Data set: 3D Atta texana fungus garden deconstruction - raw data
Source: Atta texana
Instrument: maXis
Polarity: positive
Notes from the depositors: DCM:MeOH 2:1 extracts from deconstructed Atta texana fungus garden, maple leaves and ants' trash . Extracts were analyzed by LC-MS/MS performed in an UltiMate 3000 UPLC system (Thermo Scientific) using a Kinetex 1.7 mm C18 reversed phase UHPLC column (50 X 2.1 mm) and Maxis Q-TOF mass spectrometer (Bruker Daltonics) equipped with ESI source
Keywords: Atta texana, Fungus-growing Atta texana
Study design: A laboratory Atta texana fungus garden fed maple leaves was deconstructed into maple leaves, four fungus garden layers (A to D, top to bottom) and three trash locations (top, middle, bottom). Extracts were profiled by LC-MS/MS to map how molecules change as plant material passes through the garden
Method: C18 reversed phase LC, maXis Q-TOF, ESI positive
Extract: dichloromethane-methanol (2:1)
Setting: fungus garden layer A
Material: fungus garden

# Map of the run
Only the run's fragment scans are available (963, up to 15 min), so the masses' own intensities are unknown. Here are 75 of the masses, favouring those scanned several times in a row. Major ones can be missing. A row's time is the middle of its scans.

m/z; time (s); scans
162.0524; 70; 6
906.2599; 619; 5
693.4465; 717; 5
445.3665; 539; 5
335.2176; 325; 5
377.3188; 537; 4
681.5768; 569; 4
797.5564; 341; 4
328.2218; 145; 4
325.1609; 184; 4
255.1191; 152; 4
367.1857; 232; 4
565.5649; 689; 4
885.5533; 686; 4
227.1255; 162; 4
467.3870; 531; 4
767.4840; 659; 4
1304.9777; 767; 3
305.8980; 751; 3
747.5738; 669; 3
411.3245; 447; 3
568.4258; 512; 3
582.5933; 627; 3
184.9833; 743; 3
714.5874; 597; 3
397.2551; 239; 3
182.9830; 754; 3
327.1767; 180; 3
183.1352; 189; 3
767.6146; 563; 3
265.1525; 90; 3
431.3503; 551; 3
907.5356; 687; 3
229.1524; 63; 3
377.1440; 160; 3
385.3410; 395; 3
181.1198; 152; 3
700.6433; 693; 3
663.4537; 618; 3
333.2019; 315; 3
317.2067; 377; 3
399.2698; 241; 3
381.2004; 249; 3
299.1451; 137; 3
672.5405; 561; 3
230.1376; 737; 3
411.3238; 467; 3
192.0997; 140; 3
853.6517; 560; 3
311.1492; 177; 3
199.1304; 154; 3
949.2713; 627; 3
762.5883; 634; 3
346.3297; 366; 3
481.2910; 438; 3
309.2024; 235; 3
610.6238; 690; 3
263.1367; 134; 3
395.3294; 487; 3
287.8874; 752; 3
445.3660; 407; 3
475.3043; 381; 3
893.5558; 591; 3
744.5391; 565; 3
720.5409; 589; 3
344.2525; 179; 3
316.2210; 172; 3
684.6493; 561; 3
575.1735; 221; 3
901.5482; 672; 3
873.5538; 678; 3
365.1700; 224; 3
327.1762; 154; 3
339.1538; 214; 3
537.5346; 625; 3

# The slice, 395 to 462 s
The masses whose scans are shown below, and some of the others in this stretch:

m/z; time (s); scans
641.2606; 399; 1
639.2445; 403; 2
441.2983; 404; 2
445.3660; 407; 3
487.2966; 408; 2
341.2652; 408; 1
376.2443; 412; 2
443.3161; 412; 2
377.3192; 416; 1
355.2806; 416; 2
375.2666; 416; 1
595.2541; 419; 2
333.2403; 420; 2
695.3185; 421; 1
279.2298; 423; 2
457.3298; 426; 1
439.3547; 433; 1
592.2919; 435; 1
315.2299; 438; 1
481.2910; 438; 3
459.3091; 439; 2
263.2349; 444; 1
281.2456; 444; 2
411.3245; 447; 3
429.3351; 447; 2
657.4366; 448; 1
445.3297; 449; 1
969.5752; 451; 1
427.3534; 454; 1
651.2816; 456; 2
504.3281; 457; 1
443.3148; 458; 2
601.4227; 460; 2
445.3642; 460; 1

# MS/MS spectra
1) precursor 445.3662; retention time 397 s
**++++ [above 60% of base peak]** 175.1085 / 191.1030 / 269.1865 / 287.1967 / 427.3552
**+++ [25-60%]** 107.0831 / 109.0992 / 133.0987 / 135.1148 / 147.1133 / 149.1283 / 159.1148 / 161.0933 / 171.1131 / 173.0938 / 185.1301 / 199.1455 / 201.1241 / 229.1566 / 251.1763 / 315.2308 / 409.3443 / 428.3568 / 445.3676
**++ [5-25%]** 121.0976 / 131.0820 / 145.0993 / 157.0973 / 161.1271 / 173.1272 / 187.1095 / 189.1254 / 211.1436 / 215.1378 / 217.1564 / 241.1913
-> The ion is C29H49O3+. This scan alone may not settle the call. Some main peaks are unassigned, so the spectrum may be mixed.

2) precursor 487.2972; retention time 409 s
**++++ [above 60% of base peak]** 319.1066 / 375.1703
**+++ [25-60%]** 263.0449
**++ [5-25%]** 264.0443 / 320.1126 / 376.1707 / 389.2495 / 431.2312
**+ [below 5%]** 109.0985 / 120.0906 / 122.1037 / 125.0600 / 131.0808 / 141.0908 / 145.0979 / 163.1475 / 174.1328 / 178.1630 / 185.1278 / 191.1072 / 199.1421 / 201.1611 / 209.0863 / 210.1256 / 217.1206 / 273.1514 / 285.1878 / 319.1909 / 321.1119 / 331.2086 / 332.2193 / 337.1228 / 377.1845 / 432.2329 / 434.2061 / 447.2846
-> The ion is C29H44O4P+. This scan alone may not settle the call.

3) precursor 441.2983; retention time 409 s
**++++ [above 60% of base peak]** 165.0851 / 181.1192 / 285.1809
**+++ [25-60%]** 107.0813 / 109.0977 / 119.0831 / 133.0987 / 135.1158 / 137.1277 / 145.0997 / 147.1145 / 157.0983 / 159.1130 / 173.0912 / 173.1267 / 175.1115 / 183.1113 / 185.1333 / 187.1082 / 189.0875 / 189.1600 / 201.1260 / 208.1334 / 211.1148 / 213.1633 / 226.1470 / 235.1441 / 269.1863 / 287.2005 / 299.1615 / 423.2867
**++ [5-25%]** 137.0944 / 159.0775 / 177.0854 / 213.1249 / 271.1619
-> Tentative composition C28H41O4+. Some main peaks are unassigned, so the spectrum may be mixed.

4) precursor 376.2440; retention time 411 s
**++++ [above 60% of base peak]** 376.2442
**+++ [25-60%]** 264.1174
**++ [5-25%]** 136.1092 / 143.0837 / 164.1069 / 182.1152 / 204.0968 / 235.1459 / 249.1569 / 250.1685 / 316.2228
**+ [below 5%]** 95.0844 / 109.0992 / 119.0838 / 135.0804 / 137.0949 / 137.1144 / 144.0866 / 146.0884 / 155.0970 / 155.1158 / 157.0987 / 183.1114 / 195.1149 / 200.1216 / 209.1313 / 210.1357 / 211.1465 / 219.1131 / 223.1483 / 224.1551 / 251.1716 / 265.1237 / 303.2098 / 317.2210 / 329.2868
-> Tentative composition C20H35NNaO4+. This scan alone may not settle the call. (p = 0.79).
Peak formulas, by exact mass:
m/z 135.0804 C9H11O+
m/z 136.1092 C7H15NNa+
m/z 164.1069 C10H14NO+
m/z 182.1152 C8H17NNaO2+ (C12H18O2 lost)
m/z 223.1483 C17H19+
m/z 316.2228 C18H31NNaO2+ (C2H4O2 lost)
m/z 376.2442 precursor

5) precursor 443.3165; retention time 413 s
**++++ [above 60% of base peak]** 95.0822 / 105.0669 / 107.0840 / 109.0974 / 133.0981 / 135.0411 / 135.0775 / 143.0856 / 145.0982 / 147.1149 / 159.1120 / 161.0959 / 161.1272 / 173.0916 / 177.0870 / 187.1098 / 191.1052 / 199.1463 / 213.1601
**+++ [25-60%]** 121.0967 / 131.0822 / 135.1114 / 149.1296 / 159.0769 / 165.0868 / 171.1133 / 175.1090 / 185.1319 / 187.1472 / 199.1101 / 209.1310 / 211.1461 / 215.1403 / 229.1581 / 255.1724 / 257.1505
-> Tentative composition C28H43O4+. This scan alone may not settle the call. Some main peaks are unassigned, so the spectrum may be mixed.

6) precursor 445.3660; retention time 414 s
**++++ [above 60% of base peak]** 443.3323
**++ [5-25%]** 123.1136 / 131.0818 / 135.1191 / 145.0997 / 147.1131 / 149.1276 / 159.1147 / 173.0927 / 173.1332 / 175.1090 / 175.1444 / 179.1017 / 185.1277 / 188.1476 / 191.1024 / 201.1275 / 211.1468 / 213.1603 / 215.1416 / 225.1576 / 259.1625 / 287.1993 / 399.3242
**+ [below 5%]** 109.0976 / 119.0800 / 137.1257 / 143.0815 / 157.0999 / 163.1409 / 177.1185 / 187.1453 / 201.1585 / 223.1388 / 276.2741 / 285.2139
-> Tentative composition C29H49O3+. This scan alone may not settle the call. Some main peaks are unassigned, so the spectrum may be mixed.

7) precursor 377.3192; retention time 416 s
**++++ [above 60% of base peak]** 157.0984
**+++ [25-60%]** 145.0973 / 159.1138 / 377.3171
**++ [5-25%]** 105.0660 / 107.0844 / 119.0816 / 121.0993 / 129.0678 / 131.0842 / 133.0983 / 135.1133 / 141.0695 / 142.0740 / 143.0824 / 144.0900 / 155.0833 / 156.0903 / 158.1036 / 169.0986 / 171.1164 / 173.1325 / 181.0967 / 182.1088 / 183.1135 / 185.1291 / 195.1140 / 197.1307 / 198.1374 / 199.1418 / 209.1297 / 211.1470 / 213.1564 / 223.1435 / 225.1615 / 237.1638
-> Tentative composition C28H41+. Another ion of the same compound would help confirm this. Some main peaks are unassigned, so the spectrum may be mixed.

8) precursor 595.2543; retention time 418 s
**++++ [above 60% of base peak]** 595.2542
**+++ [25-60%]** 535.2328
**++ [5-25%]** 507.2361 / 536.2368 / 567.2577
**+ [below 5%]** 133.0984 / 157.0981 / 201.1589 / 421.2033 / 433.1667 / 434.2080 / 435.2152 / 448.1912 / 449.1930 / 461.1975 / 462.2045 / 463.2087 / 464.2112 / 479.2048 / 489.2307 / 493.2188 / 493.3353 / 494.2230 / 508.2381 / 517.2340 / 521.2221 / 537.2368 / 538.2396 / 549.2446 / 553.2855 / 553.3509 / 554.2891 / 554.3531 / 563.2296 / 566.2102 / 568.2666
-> Ion C34H35N4O6+, likely [M+H]+ of C34H34N4O6; structure open. This scan alone may not settle the call. (p = 0.76).
Peak formulas, by exact mass:
m/z 535.2328 C32H31N4O4+ (C2H4O2 lost)
m/z 567.2577 C33H35N4O5+ (CO lost)
m/z 595.2542 precursor

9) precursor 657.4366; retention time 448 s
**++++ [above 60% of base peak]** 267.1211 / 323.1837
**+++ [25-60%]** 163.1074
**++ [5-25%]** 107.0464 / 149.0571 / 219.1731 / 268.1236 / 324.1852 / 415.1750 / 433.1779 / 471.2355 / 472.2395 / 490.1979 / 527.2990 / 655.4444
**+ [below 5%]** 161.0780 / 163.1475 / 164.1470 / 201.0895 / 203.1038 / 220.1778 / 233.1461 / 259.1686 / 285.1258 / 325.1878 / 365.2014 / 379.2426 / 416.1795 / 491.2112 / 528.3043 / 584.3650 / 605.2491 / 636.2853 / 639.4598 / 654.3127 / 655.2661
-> [M+H]+ of C39H60O8; best candidate, uncertain: CC(C)(C)c1cc(CCC(=O)OCC(CO)(CO)COC(=O)CCc2cc(C(C)(C)C)c(O)c(C(C)(C)C)c2)cc(C(C)(C)C)c1O. (p = 0.63).
Candidates for C39H60O8 [M+H]+, with the chance of each:
CC(C)(C)c1cc(CCC(=O)OCC(CO)(CO)COC(=O)CCc2cc(C(C)(C)C)c(O)c(C(C)(C)C)c2)cc(C(C)(C)C)c1O (63%)
CC(C)(C)c1cc(CCC(=O)OCC(C)(COC(=O)CCc2cc(C(C)(C)C)c(O)c(C(C)(C)C)c2)C(O)O)cc(C(C)(C)C)c1O (7%)
none of these (30%)
Peak formulas, by exact mass:
m/z 219.1731 C15H23O+
m/z 259.1686 C17H23O2+
m/z 267.1211 C14H19O5+
m/z 323.1837 C18H27O5+
m/z 415.1750 C23H27O7+
m/z 471.2355 C27H35O7+ (C12H26O lost)
m/z 527.2990 C31H43O7+ (C8H18O lost)

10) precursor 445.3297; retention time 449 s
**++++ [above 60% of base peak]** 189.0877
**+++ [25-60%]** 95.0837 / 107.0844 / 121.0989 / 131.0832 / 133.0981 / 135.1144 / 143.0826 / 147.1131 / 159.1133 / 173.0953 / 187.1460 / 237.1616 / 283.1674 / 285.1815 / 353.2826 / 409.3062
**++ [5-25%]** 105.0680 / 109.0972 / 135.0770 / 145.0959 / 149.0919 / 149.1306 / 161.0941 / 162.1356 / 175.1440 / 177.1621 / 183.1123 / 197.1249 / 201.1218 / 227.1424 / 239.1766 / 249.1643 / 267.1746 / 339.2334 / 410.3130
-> Tentative composition C28H45O4+. This scan alone may not settle the call. Some main peaks are unassigned, so the spectrum may be mixed.

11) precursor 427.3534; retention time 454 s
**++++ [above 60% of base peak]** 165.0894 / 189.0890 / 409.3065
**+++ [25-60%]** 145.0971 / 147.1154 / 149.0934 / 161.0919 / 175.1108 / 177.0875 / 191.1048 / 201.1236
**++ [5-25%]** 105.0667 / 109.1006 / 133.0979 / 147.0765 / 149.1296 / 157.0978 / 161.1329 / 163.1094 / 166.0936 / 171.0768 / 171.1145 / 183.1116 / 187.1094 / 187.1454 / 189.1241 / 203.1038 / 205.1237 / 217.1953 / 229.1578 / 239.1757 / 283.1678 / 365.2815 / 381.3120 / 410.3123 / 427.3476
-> Precursor loses C2H6O to 381.3120. By mass alone: 161.1329 C12H17+, 161.0919 C6H13N2O3+, 147.0765 C5H11N2O3+, 145.0971 C6H13N2O2+, 109.1006 C8H13+. Formula: undetermined. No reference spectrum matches.

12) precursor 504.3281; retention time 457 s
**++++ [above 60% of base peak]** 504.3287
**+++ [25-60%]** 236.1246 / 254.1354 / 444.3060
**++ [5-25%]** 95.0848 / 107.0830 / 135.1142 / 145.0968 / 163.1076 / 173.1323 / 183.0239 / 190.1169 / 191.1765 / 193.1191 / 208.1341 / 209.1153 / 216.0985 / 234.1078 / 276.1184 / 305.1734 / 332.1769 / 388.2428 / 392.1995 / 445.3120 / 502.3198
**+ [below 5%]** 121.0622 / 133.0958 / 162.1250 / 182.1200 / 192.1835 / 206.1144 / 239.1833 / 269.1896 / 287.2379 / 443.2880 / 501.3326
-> Ion C27H47NNaO6+, likely [M+Na]+ of C27H47NO6; structure open. This scan alone may not settle the call. (p = 0.89).
Peak formulas, by exact mass:
m/z 95.0848 C7H11+
m/z 121.0622 C6H10NaO+
m/z 162.1250 C9H17NNa+
m/z 173.1323 C13H17+
m/z 193.1191 C10H18NaO2+
m/z 206.1144 C10H17NNaO2+
m/z 208.1341 C12H18NO2+
m/z 209.1153 C10H18NaO3+
m/z 216.0985 C11H15NNaO2+
m/z 236.1246 C11H19NNaO3+
m/z 254.1354 C11H21NNaO4+
m/z 269.1896 C19H25O+
m/z 287.2379 C20H31O+
m/z 444.3060 C25H43NNaO4+ (C2H4O2 lost)
m/z 504.3287 precursor

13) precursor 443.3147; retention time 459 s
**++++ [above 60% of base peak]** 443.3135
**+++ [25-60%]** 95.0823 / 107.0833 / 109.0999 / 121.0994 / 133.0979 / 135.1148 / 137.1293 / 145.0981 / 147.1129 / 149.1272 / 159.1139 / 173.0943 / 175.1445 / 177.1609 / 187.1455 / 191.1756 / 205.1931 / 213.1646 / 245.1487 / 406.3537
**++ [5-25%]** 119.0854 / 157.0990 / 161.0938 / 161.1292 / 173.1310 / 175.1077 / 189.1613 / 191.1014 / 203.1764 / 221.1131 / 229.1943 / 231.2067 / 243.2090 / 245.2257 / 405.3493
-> The ion is C28H43O4+. This scan alone may not settle the call. Some main peaks are unassigned, so the spectrum may be mixed.

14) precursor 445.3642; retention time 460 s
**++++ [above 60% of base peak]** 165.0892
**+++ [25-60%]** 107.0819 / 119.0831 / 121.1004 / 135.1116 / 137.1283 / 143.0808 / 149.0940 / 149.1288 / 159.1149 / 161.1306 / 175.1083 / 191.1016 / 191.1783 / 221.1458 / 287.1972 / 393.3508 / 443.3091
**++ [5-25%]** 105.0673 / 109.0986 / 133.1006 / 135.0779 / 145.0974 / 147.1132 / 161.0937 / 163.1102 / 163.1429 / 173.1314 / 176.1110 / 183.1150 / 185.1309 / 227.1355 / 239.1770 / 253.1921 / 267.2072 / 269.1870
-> Tentative composition C29H49O3+. This scan alone may not settle the call. Some main peaks are unassigned, so the spectrum may be mixed.

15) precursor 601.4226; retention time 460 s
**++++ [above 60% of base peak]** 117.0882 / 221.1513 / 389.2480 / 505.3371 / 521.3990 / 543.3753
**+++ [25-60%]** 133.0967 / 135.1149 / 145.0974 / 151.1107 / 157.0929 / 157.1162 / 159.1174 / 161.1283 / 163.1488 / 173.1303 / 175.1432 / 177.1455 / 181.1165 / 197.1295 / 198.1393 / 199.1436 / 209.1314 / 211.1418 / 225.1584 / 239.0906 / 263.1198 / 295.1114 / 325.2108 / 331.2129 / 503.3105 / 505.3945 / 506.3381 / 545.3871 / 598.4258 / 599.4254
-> Tentative composition C40H57O4+. This scan alone may not settle the call. Some main peaks are unassigned, so the spectrum may be mixed.

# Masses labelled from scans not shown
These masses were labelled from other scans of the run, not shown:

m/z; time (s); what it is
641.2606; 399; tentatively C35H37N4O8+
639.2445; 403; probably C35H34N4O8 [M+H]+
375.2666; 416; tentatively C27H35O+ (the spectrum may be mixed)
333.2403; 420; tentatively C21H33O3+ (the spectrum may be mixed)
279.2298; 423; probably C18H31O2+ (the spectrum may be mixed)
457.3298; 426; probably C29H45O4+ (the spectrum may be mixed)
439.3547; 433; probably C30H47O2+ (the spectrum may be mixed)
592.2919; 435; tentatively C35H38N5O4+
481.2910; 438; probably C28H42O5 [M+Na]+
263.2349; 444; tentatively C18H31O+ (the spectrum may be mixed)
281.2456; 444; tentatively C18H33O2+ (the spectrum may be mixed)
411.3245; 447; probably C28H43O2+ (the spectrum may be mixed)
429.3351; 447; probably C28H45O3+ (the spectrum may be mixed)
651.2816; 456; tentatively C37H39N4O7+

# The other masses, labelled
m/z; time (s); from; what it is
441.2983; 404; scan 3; tentatively C28H41O4+ (the spectrum may be mixed)
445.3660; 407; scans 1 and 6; probably C29H49O3+ (the spectrum may be mixed)
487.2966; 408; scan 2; probably C29H44O4P+
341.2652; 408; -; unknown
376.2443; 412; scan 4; tentatively C20H35NNaO4+
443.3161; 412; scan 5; tentatively C28H43O4+ (the spectrum may be mixed)
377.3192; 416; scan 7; tentatively C28H41+ (the spectrum may be mixed)
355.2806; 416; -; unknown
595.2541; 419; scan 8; probably C34H34N4O6 [M+H]+
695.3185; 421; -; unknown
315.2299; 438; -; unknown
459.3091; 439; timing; probably [M+H]+ of the molecule that gives 481.2910 (C28H42O5)
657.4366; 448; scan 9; tentatively CC(C)(C)c1cc(CCC(=O)OCC(CO)(CO)COC(=O)CCc2cc(C(C)(C)C)c(O)c(C(C)(C)C)c2)cc(C(C)(C)C)c1O, C39H60O8 [M+H]+, usually a lab contaminant
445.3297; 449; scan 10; tentatively C28H45O4+ (the spectrum may be mixed)
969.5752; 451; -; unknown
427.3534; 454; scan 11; unknown
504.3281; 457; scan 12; probably C27H47NO6 [M+Na]+
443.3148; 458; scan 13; probably C28H43O4+ (the spectrum may be mixed)
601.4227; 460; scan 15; tentatively C40H57O4+ (the spectrum may be mixed)
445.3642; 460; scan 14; tentatively C29H49O3+ (the spectrum may be mixed)

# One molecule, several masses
- At 438 s, 2 masses probably come from one molecule, C28H42O5: 481.2910 [M+Na]+ and 459.3091 [M+H]+.